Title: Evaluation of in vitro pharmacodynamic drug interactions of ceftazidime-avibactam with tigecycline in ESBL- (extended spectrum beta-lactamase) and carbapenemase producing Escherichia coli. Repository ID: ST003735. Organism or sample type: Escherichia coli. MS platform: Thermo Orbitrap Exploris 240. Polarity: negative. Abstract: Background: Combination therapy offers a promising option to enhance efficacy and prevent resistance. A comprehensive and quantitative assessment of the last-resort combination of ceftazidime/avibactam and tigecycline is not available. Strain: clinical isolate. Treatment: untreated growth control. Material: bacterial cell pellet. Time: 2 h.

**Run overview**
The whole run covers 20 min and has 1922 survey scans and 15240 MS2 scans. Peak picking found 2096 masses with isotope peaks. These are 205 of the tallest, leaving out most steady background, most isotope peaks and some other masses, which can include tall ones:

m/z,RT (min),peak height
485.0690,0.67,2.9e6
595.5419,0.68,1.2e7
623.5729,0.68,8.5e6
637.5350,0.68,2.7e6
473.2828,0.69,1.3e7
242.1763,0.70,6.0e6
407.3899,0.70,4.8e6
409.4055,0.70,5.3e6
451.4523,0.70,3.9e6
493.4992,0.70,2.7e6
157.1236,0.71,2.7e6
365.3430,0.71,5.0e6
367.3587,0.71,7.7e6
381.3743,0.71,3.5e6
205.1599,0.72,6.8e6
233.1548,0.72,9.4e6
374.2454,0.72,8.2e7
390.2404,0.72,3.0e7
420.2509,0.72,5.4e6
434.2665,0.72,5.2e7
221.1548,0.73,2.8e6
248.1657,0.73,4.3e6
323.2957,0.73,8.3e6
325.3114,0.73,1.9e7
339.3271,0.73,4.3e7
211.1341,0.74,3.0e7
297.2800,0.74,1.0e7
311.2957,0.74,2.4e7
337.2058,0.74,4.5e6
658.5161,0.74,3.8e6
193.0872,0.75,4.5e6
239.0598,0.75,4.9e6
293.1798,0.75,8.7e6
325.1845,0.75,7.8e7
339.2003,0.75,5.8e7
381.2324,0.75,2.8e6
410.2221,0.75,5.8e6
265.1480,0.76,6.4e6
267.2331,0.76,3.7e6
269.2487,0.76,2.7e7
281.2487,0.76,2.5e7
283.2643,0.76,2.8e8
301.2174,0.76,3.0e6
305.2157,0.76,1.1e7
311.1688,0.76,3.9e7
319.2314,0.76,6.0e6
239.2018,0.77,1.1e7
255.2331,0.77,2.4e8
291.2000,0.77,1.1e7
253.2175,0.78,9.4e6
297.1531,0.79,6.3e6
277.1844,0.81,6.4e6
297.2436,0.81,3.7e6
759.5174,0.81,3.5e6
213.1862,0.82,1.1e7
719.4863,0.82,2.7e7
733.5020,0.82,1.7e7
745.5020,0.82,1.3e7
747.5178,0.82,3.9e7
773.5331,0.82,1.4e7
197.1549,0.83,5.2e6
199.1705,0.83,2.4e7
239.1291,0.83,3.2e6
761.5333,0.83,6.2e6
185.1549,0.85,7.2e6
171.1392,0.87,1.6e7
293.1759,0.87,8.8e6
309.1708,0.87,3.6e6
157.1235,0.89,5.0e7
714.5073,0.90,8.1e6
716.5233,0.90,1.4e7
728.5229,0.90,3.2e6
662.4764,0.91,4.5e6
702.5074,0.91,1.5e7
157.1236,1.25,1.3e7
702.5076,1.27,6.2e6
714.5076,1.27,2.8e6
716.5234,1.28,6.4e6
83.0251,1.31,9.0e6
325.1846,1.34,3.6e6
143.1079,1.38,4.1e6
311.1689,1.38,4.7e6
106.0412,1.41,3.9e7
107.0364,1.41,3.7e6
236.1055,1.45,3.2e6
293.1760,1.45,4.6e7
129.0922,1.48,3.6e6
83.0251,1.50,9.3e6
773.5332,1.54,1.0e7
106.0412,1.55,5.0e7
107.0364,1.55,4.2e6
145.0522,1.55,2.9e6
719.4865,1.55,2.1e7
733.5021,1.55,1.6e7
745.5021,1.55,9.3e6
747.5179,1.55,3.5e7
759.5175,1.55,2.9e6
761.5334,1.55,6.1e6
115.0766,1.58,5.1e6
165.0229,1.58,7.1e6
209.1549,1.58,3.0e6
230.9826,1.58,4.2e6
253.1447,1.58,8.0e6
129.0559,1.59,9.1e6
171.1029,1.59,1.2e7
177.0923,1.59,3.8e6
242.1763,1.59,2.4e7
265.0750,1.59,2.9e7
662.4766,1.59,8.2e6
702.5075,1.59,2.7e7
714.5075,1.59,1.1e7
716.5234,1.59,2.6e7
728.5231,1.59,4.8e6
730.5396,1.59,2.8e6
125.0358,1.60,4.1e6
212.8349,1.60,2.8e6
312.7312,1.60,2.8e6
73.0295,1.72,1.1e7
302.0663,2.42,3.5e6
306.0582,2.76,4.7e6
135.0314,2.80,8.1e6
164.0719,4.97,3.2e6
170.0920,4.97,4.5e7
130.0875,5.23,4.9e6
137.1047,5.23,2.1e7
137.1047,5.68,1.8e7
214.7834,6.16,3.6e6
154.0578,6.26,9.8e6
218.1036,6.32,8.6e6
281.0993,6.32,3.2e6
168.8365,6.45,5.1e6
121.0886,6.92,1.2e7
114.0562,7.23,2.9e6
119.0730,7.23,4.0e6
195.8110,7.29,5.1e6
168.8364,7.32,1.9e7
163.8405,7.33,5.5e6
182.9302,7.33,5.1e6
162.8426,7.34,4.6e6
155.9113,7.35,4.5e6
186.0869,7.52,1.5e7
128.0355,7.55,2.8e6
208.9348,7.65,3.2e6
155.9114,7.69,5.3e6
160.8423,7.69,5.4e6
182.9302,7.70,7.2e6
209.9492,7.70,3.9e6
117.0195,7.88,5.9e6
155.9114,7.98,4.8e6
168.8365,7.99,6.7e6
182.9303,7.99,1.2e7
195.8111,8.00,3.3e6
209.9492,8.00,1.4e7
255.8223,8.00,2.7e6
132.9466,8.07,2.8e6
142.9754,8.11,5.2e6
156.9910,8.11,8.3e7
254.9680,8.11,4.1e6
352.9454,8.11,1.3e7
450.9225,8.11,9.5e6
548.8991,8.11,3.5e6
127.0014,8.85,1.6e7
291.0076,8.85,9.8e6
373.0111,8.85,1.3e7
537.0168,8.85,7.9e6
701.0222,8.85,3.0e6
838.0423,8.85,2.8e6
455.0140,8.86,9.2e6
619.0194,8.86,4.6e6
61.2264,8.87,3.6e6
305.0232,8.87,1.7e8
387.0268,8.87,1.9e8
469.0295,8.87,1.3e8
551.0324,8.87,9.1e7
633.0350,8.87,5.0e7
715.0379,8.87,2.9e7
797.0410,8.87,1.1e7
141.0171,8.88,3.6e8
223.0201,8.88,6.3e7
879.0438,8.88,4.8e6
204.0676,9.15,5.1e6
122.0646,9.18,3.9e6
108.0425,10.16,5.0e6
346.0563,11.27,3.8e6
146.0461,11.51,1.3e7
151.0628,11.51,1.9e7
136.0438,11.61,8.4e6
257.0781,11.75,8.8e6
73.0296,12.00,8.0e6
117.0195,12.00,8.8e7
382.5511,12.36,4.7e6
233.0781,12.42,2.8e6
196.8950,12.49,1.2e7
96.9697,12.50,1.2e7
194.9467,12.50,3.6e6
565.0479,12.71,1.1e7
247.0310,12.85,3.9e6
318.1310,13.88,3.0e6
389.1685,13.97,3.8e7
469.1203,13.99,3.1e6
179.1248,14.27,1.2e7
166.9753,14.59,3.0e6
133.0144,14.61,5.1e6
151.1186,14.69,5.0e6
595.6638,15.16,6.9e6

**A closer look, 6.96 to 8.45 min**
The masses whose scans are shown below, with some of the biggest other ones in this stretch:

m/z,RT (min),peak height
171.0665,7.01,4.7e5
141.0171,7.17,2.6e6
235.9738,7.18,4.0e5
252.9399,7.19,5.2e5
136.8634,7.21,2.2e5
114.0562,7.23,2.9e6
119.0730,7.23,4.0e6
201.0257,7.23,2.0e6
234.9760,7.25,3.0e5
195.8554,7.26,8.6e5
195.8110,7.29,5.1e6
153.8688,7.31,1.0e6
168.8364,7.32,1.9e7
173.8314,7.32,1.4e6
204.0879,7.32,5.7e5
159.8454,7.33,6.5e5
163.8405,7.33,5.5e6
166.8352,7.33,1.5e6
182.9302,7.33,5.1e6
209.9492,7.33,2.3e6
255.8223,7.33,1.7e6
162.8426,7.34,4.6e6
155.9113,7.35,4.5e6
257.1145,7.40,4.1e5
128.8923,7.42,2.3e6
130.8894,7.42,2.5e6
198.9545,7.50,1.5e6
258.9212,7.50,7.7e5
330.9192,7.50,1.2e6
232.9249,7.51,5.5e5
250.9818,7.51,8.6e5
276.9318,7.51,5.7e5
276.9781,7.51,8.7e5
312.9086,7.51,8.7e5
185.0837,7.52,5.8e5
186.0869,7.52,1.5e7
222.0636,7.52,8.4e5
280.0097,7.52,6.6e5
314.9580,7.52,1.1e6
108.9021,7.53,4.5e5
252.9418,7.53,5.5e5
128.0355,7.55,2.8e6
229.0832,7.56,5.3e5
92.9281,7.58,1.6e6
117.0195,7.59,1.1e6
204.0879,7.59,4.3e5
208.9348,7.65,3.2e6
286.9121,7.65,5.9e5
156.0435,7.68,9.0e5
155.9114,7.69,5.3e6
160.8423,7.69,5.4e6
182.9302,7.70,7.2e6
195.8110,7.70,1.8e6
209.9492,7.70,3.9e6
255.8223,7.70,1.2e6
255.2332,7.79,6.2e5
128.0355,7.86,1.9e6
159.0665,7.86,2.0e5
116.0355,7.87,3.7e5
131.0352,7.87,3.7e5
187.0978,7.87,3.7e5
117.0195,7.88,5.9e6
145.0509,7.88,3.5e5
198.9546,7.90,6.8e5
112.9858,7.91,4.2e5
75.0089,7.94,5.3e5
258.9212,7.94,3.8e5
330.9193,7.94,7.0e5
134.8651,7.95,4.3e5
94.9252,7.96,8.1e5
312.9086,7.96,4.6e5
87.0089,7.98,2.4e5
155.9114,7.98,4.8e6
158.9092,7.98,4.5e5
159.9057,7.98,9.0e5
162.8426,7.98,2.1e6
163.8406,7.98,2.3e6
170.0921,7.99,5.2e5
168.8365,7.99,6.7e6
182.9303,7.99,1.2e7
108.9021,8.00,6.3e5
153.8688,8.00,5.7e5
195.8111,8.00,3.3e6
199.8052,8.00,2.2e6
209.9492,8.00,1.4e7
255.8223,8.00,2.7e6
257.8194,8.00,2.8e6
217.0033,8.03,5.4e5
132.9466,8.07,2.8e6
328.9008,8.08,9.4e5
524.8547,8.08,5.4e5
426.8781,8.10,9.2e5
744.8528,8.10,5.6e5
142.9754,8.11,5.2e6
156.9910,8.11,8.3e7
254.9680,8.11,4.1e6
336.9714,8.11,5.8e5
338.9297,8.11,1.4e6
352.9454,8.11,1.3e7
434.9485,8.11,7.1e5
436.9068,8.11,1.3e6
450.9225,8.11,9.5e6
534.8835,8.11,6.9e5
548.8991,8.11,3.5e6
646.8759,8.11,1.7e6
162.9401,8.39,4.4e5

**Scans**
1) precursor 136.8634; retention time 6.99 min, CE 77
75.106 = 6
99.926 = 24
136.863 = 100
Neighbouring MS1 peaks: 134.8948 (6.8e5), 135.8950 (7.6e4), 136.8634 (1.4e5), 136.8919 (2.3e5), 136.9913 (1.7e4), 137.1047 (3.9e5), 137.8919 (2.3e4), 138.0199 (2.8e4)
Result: Reads as inorganic or metal-containing ion. A better scan would help confirm this. (p = 0.78) The spectrum may be mixed.

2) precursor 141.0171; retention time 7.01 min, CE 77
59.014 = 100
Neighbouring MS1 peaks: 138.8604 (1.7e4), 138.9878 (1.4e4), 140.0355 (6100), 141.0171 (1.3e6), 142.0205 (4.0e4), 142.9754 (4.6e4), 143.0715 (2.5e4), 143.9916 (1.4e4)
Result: Best ion formula, uncertain: C4H6NaO4-. Another ion of the same compound would help confirm this. (p = 0.73).
Peak formulas, by exact mass: 59.014 C2H3O2- (C2H3NaO2 lost)

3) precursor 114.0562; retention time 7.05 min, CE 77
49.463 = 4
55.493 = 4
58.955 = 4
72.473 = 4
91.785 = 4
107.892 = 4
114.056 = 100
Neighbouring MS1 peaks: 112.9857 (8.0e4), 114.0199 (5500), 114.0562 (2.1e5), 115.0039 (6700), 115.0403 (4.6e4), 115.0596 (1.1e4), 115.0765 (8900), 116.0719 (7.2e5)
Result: Ion formula C5H8NO2-; adduct and structure open. A better scan would help confirm this.

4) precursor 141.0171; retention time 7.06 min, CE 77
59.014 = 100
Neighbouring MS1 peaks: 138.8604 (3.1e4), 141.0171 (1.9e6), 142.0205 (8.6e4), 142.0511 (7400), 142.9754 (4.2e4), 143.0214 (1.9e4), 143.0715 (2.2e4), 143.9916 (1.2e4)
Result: Best ion formula, uncertain: C4H6NaO4-. Another ion of the same compound would help confirm this. (p = 0.77).
Peak formulas, by exact mass: 59.014 C2H3O2- (C2H3NaO2 lost)

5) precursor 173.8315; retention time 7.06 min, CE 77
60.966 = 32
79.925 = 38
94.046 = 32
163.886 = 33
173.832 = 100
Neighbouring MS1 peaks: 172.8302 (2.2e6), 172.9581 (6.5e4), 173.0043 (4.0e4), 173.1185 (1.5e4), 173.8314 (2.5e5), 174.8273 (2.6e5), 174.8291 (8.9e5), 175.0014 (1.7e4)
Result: Reads as inorganic or metal-containing ion. (p = 0.65)

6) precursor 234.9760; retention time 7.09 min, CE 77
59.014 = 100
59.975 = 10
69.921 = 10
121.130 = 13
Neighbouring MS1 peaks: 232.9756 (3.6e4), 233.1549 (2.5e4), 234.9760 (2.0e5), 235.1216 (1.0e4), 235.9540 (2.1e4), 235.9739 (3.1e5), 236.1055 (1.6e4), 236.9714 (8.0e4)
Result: Reads as inorganic or metal-containing ion. A better scan would help confirm this. (p = 0.78)

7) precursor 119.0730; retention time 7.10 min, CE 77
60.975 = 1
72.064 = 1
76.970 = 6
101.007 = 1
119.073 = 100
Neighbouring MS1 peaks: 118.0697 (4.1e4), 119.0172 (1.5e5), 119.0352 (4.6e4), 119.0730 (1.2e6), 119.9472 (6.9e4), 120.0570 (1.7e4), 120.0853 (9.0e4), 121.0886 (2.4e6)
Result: Reads as inorganic or metal-containing ion. (p = 0.80)

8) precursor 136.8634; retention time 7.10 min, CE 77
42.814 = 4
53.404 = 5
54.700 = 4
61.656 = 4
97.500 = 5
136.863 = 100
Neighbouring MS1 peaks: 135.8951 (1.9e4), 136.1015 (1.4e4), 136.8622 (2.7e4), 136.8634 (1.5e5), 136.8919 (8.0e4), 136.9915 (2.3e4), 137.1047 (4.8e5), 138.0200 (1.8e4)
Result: Reads as inorganic or metal-containing ion. A better scan would help confirm this. (p = 0.74) The spectrum may be mixed.

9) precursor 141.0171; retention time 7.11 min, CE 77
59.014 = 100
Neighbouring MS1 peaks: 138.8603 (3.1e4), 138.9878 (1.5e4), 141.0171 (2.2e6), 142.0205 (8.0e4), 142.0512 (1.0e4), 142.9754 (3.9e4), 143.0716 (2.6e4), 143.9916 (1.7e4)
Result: Best ion formula, uncertain: C4H6NaO4-. Another ion of the same compound would help confirm this. (p = 0.78).
Peak formulas, by exact mass: 59.014 C2H3O2- (C2H3NaO2 lost)

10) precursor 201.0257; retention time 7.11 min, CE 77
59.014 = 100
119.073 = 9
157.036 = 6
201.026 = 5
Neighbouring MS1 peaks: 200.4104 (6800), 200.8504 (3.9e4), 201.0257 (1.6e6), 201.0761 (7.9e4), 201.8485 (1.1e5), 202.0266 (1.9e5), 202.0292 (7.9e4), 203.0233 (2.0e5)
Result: Ranked ion formulas (unconfirmed): C5H13O4S2-, score 0.14.

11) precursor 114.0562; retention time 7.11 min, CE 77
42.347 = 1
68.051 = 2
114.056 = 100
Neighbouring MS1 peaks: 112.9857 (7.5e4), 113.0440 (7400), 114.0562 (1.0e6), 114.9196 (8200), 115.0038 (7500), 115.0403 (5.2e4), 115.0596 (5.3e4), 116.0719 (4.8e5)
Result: Ion formula C5H8NO2-; adduct and structure open. (p = 0.98). Class: Carboxylic acids and derivatives. A better scan would help confirm this.
Peak formulas, by exact mass: 68.051 C4H6N- (CH2O2 lost); 114.056 precursor

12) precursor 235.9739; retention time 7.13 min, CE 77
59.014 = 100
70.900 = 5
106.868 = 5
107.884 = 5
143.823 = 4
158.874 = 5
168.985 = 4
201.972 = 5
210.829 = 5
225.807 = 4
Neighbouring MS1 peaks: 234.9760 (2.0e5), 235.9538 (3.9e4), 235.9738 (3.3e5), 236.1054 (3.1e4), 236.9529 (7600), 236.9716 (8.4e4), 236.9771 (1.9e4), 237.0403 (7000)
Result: Reads as inorganic or metal-containing ion. (p = 0.65)

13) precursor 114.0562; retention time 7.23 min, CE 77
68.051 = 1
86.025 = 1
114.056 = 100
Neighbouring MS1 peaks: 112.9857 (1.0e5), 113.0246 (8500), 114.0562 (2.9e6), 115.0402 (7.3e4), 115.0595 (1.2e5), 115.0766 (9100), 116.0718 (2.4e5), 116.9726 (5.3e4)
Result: Ion formula C5H8NO2-; adduct and structure open. (p = 1.00). Class: Carboxylic acids and derivatives.
Peak formulas, by exact mass: 68.051 C4H6N- (CH2O2 lost); 86.025 C3H4NO2- (C2H4 lost); 114.056 precursor

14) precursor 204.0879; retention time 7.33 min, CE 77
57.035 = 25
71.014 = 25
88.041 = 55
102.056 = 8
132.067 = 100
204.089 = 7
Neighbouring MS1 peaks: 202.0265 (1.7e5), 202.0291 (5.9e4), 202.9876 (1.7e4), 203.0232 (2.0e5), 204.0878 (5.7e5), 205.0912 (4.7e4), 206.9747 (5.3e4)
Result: Ion formula C8H14NO5-; adduct and structure open. (p = 1.00).
Peak formulas, by exact mass: 57.035 C3H5O-; 71.014 C3H3O2-; 88.041 C3H6NO2-; 102.056 C4H8NO2-; 132.067 C5H10NO3- (C3H4O2 lost); 204.089 precursor

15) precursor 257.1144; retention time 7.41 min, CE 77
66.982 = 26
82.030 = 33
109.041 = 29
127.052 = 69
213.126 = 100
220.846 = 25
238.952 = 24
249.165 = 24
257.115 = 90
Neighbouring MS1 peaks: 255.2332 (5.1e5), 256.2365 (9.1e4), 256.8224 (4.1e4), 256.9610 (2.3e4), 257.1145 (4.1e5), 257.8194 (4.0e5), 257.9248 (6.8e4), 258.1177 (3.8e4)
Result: Likely formula C11H18N2O5 ([M-H]-, ion C11H17N2O5-). (p = 0.95). Class: Carboxylic acids and derivatives.
Peak formulas, by exact mass: 82.030 C4H4NO-; 109.041 C5H5N2O-; 127.052 C5H7N2O2-; 213.126 C10H17N2O3- (CO2 lost); 257.115 precursor

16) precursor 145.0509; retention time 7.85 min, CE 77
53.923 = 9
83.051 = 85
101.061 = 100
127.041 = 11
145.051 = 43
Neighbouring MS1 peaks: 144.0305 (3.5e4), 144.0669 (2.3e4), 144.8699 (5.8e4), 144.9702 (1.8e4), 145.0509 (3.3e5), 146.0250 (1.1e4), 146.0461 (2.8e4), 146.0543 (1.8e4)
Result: Ion formula C6H9O4-; adduct and structure open. (p = 1.00). Class: Fatty Acyls.
Peak formulas, by exact mass: 83.051 C5H7O- (CH2O3 lost); 101.061 C5H9O2- (CO2 lost); 127.041 C6H7O3- (H2O lost); 145.051 precursor

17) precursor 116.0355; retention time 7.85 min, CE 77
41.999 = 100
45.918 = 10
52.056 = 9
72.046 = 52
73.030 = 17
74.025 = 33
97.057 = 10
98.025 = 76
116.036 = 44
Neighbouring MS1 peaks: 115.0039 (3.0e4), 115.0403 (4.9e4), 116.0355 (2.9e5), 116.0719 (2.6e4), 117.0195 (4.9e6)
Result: Ion formula C4H6NO3-; adduct and structure open. (p = 1.00).
Peak formulas, by exact mass: 41.999 CNO- (C3H6O2 lost); 72.046 C3H6NO- (CO2 lost); 73.030 C3H5O2- (HNCO lost); 74.025 C2H4NO2- (C2H2O lost); 98.025 C4H4NO2- (H2O lost); 116.036 precursor

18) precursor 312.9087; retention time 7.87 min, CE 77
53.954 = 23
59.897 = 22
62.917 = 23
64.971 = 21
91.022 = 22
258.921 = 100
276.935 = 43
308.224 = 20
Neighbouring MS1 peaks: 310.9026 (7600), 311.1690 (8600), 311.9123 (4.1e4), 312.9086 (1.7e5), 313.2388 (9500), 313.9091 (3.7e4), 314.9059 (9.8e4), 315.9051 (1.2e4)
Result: Reads as inorganic or metal-containing ion. (p = 0.65)

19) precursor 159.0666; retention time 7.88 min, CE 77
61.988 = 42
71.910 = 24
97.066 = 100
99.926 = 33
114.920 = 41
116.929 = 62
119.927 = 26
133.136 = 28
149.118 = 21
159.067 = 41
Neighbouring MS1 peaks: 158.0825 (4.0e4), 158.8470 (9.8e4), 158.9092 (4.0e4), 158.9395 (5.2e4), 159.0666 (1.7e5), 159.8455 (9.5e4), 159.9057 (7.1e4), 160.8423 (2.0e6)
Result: Best ion formula, uncertain: C7H11O4-. Some main peaks are unassigned, so the spectrum may be mixed. The spectrum may be mixed.

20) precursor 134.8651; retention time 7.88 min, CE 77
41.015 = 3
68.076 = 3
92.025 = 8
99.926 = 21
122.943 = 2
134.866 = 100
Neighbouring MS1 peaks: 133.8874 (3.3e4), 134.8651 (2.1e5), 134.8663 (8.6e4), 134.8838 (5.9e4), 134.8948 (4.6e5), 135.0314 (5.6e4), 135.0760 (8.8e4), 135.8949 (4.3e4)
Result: Reads as inorganic or metal-containing ion. A better scan would help confirm this. (p = 0.78) The spectrum may be mixed.

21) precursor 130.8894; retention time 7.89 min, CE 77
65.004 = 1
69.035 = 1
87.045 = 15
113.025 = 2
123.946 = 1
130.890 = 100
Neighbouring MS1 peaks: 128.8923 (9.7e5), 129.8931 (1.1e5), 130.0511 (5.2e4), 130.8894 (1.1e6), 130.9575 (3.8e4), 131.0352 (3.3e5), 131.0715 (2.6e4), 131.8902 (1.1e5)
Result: Unknown.

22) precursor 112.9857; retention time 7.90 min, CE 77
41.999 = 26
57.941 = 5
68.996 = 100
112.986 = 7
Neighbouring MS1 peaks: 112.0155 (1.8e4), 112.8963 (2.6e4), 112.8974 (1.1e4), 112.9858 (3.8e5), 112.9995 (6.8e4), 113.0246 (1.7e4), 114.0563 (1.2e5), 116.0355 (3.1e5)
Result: Likely formula C2HF3O2 ([M-H]-, ion C2F3O2-). (p = 0.99). Class: Carboxylic acids and derivatives.
Peak formulas, by exact mass: 68.996 CF3- (CO2 lost); 112.986 precursor
Structure candidates for C2HF3O2 [M-H]-, most likely first: Trifluoroacetic acid, O=C(O)C(F)(F)F 0.49; 2,2-difluoro-2-hydroxyacetyl fluoride, O=C(F)C(O)(F)F 0.11; difluoromethyl carbonofluoridate, O=C(F)OC(F)F 0.05; something else 0.35

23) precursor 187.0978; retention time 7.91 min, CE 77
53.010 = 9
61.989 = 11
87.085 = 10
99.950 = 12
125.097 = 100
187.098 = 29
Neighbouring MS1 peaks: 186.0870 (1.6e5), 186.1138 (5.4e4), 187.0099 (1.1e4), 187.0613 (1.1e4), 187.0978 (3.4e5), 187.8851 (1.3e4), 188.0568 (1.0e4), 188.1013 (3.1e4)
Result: Ion formula C9H15O4-; adduct and structure open. (p = 1.00).
Peak formulas, by exact mass: 125.097 C8H13O- (CH2O3 lost); 187.098 precursor

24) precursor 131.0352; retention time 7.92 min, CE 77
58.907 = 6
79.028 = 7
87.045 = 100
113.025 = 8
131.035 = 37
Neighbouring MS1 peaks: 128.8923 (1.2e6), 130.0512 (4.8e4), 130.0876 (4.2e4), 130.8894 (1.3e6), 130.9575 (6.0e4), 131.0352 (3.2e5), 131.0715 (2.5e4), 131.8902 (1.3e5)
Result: Likely formula C5H8O4 ([M-H]-, ion C5H7O4-). (p = 0.98).
Peak formulas, by exact mass: 87.045 C4H7O2- (CO2 lost); 113.025 C5H5O3- (H2O lost); 131.035 precursor
Structure candidates for C5H8O4 [M-H]-, most likely first: Glutaric acid, O=C(O)CCCC(=O)O 0.36; 2-hydroxy-2-methyl-3-oxobutanoic acid, CC(=O)C(C)(O)C(=O)O 0.06; Methylsuccinic acid, CC(CC(=O)O)C(=O)O 0.06; something else 0.52

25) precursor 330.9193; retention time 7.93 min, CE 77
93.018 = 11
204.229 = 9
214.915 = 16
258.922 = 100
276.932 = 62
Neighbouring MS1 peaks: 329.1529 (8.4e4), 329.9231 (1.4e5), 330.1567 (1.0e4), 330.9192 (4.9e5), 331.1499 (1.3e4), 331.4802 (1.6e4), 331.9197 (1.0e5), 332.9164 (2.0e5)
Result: Reads as inorganic or metal-containing ion. (p = 0.80)

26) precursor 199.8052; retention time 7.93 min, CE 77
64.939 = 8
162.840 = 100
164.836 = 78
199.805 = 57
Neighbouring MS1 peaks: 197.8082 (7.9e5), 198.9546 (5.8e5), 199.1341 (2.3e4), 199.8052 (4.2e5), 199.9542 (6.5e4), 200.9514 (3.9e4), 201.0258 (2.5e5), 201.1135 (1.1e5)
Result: Reads as inorganic or metal-containing ion. A better scan would help confirm this. (p = 0.78)

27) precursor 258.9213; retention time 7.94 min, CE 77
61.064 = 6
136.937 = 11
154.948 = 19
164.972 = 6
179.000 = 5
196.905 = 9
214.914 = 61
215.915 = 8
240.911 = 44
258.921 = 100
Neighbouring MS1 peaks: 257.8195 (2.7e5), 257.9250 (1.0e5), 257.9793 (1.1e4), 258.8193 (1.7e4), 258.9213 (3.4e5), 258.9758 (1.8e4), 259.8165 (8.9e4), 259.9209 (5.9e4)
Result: Reads as inorganic or metal-containing ion. (p = 0.80)

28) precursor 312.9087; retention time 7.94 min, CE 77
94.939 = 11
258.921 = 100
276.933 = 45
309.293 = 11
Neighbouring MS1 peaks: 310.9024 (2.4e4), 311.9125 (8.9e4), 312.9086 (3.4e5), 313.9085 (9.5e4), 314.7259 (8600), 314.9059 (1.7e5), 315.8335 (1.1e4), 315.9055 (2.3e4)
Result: Reads as inorganic or metal-containing ion. (p = 0.65)

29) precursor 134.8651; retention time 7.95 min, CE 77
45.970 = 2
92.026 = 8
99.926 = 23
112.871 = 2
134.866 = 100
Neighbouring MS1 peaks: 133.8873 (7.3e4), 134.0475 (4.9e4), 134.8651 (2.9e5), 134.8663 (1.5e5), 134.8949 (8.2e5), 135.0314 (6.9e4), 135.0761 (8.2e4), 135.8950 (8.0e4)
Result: Reads as inorganic or metal-containing ion. (p = 0.65) The spectrum may be mixed.

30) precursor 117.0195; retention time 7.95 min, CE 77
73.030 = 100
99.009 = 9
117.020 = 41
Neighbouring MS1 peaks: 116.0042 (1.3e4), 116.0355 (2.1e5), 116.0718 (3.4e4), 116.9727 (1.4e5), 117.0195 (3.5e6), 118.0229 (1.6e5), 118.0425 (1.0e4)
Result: Tentatively Succinic acid, O=C(O)CCC(=O)O or a related isomer (C4H6O4, [M-H]-). (p = 0.62).
Peak formulas, by exact mass: 73.030 C3H5O2- (CO2 lost); 99.009 C4H3O3- (H2O lost); 117.020 precursor
Structure candidates for C4H6O4 [M-H]-, most likely first: Succinic acid, O=C(O)CCC(=O)O 0.47; something else 0.53

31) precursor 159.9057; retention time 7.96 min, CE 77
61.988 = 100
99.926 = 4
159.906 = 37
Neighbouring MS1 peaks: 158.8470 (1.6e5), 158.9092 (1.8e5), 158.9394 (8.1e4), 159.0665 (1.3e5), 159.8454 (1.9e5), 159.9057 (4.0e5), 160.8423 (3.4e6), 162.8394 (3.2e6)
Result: Reads as inorganic or metal-containing ion. A better scan would help confirm this. (p = 0.77)

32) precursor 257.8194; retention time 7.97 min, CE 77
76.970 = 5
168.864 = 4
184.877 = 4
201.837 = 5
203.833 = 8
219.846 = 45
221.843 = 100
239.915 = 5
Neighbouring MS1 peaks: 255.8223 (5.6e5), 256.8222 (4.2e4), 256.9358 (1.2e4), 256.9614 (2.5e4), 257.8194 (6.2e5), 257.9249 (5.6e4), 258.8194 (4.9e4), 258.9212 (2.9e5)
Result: Reads as inorganic or metal-containing ion. (p = 0.80)

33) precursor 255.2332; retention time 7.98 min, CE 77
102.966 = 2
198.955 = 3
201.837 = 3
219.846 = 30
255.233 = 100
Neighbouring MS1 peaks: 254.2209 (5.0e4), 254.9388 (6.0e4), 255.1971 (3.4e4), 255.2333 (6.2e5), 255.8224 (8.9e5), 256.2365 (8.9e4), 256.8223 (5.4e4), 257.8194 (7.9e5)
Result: Ion formula C16H31O2-; adduct and structure open.

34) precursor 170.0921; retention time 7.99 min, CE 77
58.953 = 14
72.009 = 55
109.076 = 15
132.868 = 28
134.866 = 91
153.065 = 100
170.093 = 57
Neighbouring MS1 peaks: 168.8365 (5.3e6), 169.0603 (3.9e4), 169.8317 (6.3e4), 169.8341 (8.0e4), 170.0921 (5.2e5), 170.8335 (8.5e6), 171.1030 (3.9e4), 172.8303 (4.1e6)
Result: Losses from the precursor: NH3 to 153.065.

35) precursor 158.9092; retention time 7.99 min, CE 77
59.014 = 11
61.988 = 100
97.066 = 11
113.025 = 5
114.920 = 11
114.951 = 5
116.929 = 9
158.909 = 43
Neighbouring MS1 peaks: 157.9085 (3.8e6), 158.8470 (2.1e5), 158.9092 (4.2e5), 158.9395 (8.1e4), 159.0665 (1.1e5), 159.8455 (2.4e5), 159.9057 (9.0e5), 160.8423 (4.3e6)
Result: No confident match or formula. The spectrum may be mixed.

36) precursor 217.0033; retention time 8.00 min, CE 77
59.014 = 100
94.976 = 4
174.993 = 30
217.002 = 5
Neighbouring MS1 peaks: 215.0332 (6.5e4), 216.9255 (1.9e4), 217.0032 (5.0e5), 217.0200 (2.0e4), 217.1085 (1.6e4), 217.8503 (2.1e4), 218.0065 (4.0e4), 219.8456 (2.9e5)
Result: Ranked ion formulas (unconfirmed): C4H11O6P2-, score 0.31; C5H5N4O4S-, score 0.08. Losses from the precursor: C2H2O to 174.993.

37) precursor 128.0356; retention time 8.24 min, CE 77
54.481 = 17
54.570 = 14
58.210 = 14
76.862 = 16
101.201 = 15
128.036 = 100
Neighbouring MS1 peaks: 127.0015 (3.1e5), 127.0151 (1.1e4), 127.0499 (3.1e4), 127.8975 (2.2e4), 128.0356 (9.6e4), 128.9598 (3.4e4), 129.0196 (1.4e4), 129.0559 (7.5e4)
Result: Ion formula C5H6NO3-; adduct and structure open. A better scan would help confirm this.

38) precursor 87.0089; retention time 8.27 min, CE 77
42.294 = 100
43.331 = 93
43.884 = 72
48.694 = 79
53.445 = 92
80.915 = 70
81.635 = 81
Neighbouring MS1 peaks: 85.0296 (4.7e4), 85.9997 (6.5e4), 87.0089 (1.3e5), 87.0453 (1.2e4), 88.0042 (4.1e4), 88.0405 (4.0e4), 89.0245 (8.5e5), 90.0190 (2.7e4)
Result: Ion formula C3H3O3-; adduct and structure open. A better scan would help confirm this. Some main peaks are unassigned, so the spectrum may be mixed.

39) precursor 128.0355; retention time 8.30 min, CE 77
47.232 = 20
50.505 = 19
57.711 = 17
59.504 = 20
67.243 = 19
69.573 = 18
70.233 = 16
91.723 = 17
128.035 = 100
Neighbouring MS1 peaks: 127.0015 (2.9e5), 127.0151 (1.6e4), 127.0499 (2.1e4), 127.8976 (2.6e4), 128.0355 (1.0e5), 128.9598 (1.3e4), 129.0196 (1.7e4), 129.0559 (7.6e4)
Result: Ion formula C5H6NO3-; adduct and structure open. A better scan would help confirm this. Some main peaks are unassigned, so the spectrum may be mixed.

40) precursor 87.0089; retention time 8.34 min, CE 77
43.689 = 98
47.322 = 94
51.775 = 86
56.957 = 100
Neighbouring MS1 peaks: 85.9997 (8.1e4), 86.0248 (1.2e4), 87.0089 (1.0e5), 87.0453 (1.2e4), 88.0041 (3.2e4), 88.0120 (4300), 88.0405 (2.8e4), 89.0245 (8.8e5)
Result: Best ion formula, uncertain: C3H3O3-. A better scan would help confirm this. Some main peaks are unassigned, so the spectrum may be mixed.

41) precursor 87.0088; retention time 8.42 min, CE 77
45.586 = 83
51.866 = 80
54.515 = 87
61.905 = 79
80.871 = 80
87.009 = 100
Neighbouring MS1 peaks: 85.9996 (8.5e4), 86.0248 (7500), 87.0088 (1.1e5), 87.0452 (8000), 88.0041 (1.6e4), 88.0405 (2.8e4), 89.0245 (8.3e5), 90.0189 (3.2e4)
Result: Best ion formula, uncertain: C3H3O3-. A better scan would help confirm this. Some main peaks are unassigned, so the spectrum may be mixed.

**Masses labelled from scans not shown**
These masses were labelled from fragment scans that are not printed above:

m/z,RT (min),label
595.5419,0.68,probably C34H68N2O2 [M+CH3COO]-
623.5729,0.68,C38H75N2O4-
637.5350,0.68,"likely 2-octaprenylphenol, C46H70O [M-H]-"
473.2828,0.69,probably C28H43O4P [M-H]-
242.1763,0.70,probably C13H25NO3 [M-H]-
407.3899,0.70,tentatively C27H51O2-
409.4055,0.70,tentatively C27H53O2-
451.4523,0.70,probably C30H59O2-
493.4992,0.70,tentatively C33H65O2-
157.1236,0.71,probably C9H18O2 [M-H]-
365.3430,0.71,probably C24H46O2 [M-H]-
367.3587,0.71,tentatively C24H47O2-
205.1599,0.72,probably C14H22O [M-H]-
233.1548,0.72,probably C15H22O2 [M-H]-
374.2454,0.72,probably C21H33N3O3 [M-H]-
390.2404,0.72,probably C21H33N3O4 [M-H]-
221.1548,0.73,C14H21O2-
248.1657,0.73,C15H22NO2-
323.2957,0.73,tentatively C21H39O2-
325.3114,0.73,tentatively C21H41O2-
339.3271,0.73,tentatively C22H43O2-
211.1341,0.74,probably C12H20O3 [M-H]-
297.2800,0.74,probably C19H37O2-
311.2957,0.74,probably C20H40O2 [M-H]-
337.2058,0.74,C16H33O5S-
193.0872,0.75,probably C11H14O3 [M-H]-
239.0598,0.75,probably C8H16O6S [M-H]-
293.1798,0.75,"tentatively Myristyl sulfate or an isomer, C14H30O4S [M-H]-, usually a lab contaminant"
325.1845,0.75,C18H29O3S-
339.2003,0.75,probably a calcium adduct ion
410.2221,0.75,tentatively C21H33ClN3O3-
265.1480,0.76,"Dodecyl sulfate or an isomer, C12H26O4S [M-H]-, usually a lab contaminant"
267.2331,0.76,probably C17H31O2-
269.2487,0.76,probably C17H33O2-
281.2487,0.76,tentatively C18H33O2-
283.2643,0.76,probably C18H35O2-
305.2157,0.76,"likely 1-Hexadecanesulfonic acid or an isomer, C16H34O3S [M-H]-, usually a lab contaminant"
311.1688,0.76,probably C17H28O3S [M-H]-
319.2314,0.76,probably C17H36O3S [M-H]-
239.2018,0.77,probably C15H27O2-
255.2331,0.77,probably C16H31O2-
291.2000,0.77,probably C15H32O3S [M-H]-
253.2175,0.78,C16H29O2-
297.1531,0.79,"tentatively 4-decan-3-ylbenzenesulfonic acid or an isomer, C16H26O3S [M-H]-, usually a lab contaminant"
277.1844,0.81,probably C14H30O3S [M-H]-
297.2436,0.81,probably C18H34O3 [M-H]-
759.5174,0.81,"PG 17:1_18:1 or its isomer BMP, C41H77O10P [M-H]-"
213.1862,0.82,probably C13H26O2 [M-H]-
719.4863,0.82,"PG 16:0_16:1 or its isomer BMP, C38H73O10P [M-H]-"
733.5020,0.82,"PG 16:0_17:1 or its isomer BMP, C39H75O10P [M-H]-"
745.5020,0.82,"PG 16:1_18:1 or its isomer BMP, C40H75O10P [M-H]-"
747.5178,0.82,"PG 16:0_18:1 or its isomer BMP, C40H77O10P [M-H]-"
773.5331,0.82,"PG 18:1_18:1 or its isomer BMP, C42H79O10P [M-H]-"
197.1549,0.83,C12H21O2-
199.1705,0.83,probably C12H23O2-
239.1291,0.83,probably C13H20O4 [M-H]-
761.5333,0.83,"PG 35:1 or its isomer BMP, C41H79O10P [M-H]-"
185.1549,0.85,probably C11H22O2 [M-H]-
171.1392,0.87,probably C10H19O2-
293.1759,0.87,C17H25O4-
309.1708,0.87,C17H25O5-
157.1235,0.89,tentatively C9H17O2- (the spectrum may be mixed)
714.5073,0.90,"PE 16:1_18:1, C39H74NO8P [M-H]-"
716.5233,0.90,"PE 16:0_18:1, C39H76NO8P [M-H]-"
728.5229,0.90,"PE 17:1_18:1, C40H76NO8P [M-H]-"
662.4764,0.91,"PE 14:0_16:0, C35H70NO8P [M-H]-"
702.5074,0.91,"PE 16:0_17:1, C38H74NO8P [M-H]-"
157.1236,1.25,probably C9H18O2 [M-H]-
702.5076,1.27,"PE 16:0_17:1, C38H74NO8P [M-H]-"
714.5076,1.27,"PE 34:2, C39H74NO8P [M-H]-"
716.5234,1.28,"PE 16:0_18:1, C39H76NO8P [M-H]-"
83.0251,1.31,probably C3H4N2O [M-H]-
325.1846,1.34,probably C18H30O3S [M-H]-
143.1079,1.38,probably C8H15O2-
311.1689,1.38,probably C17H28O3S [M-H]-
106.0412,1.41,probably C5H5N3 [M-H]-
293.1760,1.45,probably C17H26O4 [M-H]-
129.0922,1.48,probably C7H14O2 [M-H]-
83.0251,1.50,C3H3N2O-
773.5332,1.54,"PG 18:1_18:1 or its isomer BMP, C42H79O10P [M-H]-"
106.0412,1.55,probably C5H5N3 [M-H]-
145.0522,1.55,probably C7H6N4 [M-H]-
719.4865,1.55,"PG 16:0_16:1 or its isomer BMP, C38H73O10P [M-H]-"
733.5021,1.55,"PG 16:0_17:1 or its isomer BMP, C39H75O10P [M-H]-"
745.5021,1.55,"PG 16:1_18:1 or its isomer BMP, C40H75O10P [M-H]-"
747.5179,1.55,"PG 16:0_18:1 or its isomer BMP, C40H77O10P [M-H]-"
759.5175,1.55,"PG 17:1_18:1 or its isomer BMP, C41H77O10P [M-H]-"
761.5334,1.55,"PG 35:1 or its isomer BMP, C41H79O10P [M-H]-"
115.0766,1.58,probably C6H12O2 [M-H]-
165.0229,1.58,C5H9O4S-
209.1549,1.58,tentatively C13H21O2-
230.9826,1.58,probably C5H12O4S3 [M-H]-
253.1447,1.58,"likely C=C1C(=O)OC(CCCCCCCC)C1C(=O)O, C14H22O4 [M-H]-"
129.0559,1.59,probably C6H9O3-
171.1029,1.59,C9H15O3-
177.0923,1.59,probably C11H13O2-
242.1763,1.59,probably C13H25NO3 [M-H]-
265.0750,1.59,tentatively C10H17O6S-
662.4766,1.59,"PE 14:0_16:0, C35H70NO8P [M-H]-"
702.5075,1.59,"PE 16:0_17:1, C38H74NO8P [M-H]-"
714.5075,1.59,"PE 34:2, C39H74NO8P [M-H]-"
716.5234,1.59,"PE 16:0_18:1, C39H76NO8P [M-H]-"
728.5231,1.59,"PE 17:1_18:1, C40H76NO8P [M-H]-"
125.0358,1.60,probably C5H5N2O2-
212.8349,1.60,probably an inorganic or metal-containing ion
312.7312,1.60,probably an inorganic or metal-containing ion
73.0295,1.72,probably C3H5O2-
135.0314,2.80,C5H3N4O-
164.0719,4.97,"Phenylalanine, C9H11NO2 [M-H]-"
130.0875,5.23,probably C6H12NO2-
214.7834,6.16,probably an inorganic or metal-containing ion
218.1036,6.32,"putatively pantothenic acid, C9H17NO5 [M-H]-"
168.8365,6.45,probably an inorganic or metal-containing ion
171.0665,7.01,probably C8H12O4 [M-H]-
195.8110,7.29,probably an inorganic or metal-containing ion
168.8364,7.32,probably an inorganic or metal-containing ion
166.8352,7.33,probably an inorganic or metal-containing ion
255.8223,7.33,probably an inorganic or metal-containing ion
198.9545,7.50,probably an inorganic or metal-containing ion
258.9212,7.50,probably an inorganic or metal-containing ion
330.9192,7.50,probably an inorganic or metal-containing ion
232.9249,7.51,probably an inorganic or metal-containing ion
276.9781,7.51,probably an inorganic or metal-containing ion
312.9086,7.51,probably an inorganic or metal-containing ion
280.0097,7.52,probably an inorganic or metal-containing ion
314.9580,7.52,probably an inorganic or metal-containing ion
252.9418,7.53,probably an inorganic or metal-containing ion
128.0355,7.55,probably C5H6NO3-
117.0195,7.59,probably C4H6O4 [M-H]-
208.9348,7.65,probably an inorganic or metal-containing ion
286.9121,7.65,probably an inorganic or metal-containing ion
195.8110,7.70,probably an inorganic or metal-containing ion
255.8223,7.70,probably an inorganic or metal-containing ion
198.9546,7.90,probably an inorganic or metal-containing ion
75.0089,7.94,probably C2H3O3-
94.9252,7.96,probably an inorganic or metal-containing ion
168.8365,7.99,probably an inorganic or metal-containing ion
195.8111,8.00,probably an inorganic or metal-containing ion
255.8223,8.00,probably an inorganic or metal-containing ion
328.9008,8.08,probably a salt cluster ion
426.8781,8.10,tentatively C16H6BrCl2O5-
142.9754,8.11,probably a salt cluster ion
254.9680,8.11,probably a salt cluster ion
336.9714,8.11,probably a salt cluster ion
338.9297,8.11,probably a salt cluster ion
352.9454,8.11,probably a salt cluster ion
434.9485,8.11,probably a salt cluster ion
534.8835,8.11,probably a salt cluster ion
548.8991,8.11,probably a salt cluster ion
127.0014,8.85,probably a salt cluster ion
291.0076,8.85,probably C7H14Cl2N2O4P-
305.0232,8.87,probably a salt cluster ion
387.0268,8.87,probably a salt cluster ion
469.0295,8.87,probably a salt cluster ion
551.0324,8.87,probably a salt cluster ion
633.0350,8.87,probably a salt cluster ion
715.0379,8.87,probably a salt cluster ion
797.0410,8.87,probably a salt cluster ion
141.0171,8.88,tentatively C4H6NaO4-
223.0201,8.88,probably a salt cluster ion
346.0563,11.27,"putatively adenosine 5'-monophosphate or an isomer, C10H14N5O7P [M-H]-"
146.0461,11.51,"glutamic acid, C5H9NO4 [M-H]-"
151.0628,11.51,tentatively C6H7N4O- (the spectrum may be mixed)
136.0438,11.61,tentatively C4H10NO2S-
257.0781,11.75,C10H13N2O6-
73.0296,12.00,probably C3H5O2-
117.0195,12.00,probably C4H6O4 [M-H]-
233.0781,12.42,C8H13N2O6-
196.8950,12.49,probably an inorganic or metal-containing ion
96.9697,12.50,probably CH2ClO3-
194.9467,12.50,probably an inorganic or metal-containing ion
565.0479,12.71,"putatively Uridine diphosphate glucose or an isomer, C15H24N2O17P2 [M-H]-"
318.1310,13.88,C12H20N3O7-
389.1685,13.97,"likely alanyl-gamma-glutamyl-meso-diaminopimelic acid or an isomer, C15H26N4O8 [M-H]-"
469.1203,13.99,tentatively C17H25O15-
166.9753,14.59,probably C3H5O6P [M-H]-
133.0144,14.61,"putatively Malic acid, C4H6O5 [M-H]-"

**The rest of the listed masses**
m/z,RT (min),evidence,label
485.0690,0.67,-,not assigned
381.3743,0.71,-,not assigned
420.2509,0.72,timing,probably [M+HCOO]- of the molecule that gives 374.2454 (C21H33N3O3)
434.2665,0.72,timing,probably [M+CH3COO]- of the molecule that gives 374.2454 (C21H33N3O3)
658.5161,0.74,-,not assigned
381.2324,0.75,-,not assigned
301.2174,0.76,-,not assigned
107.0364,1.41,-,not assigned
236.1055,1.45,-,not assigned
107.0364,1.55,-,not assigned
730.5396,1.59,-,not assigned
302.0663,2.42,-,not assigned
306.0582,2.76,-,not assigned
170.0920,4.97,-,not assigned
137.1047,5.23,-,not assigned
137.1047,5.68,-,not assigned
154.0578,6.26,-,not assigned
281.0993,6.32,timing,probably [M+NO3]- of the molecule that gives 218.1036 (putatively pantothenic acid)
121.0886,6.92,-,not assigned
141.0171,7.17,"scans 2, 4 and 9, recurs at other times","tentatively C4H6NaO4- (perhaps background, or a peak's tail)"
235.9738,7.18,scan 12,probably an inorganic or metal-containing ion
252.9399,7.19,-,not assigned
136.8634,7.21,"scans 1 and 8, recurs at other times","probably an inorganic or metal-containing ion (perhaps background, or a peak's tail)"
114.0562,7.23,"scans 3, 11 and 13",probably C5H8NO2-
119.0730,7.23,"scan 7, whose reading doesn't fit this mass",not assigned
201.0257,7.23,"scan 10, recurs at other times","not assigned (perhaps background, or a peak's tail)"
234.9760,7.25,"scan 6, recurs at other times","probably an inorganic or metal-containing ion (perhaps background, or a peak's tail)"
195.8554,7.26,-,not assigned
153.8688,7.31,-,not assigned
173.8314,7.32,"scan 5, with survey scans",probably an isotope peak of 170.8334
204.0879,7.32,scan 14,C8H14NO5-
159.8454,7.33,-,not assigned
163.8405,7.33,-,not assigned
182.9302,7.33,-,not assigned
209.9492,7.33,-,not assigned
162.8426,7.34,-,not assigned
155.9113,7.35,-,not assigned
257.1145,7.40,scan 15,probably C11H18N2O5 [M-H]-
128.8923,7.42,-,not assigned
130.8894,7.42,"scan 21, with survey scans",probably an isotope peak of 128.8923
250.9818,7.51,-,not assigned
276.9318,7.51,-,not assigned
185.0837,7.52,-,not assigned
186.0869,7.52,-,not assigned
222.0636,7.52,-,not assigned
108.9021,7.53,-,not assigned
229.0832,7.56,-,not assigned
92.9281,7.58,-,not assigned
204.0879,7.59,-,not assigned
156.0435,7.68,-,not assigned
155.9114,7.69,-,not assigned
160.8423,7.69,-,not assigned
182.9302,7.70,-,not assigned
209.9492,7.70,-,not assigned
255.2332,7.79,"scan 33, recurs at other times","probably C16H31O2- (perhaps background, or a peak's tail)"
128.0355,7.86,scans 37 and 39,probably C5H6NO3-
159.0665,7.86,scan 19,tentatively C7H11O4- (the spectrum may be mixed)
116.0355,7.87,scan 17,C4H6NO3-
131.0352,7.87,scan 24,probably C5H8O4 [M-H]-
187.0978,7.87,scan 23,C9H15O4-
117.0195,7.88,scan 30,"tentatively Succinic acid or an isomer, C4H6O4 [M-H]-"
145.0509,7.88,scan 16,C6H9O4-
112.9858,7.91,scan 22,probably C2HF3O2 [M-H]-
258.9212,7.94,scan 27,probably an inorganic or metal-containing ion
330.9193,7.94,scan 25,probably an inorganic or metal-containing ion
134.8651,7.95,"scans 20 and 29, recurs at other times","probably an inorganic or metal-containing ion (perhaps background, or a peak's tail)"
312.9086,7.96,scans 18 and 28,probably an inorganic or metal-containing ion
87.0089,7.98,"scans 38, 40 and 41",probably C3H3O3- (the spectrum may be mixed)
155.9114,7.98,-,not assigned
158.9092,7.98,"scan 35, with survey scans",probably an isotope peak of 155.9114
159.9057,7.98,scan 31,probably an inorganic or metal-containing ion
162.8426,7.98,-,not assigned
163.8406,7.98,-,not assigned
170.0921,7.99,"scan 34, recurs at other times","not assigned (perhaps background, or a peak's tail)"
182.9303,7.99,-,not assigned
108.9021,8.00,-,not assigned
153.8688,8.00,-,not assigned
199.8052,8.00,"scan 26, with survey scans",probably an isotope peak of 197.8081
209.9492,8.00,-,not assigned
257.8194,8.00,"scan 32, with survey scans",probably an isotope peak of 255.8223
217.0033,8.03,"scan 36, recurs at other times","not assigned (perhaps background, or a peak's tail)"
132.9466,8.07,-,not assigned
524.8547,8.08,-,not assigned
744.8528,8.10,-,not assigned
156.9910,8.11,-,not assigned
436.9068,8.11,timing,probably [M+HCOO]- of the molecule that gives 426.8781 (tentatively C16H6BrClO5)
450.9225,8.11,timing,probably [M+CH3COO]- of the molecule that gives 426.8781 (tentatively C16H6BrClO5)
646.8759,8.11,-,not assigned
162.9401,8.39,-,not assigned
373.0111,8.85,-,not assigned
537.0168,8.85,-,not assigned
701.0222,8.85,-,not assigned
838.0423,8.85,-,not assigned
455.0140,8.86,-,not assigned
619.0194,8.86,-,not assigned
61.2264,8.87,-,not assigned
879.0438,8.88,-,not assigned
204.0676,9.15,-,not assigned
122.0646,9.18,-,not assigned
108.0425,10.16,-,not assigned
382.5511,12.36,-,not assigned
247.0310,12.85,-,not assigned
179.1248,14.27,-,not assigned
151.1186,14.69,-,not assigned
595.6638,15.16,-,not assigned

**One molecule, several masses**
- At 0.72 min, 3 masses probably come from one molecule, C21H33N3O3: 374.2454 [M-H]-, 420.2509 [M+HCOO]- and 434.2665 [M+CH3COO]-.
- At 6.32 min, 2 masses probably come from one molecule, putatively pantothenic acid (C9H17NO5): 218.1036 [M-H]- and 281.0993 [M+NO3]-.
- At 8.10 min, 3 masses probably come from one molecule, C16H6BrClO5: 426.8781 [M+Cl]-, 436.9068 [M+HCOO]- and 450.9225 [M+CH3COO]-.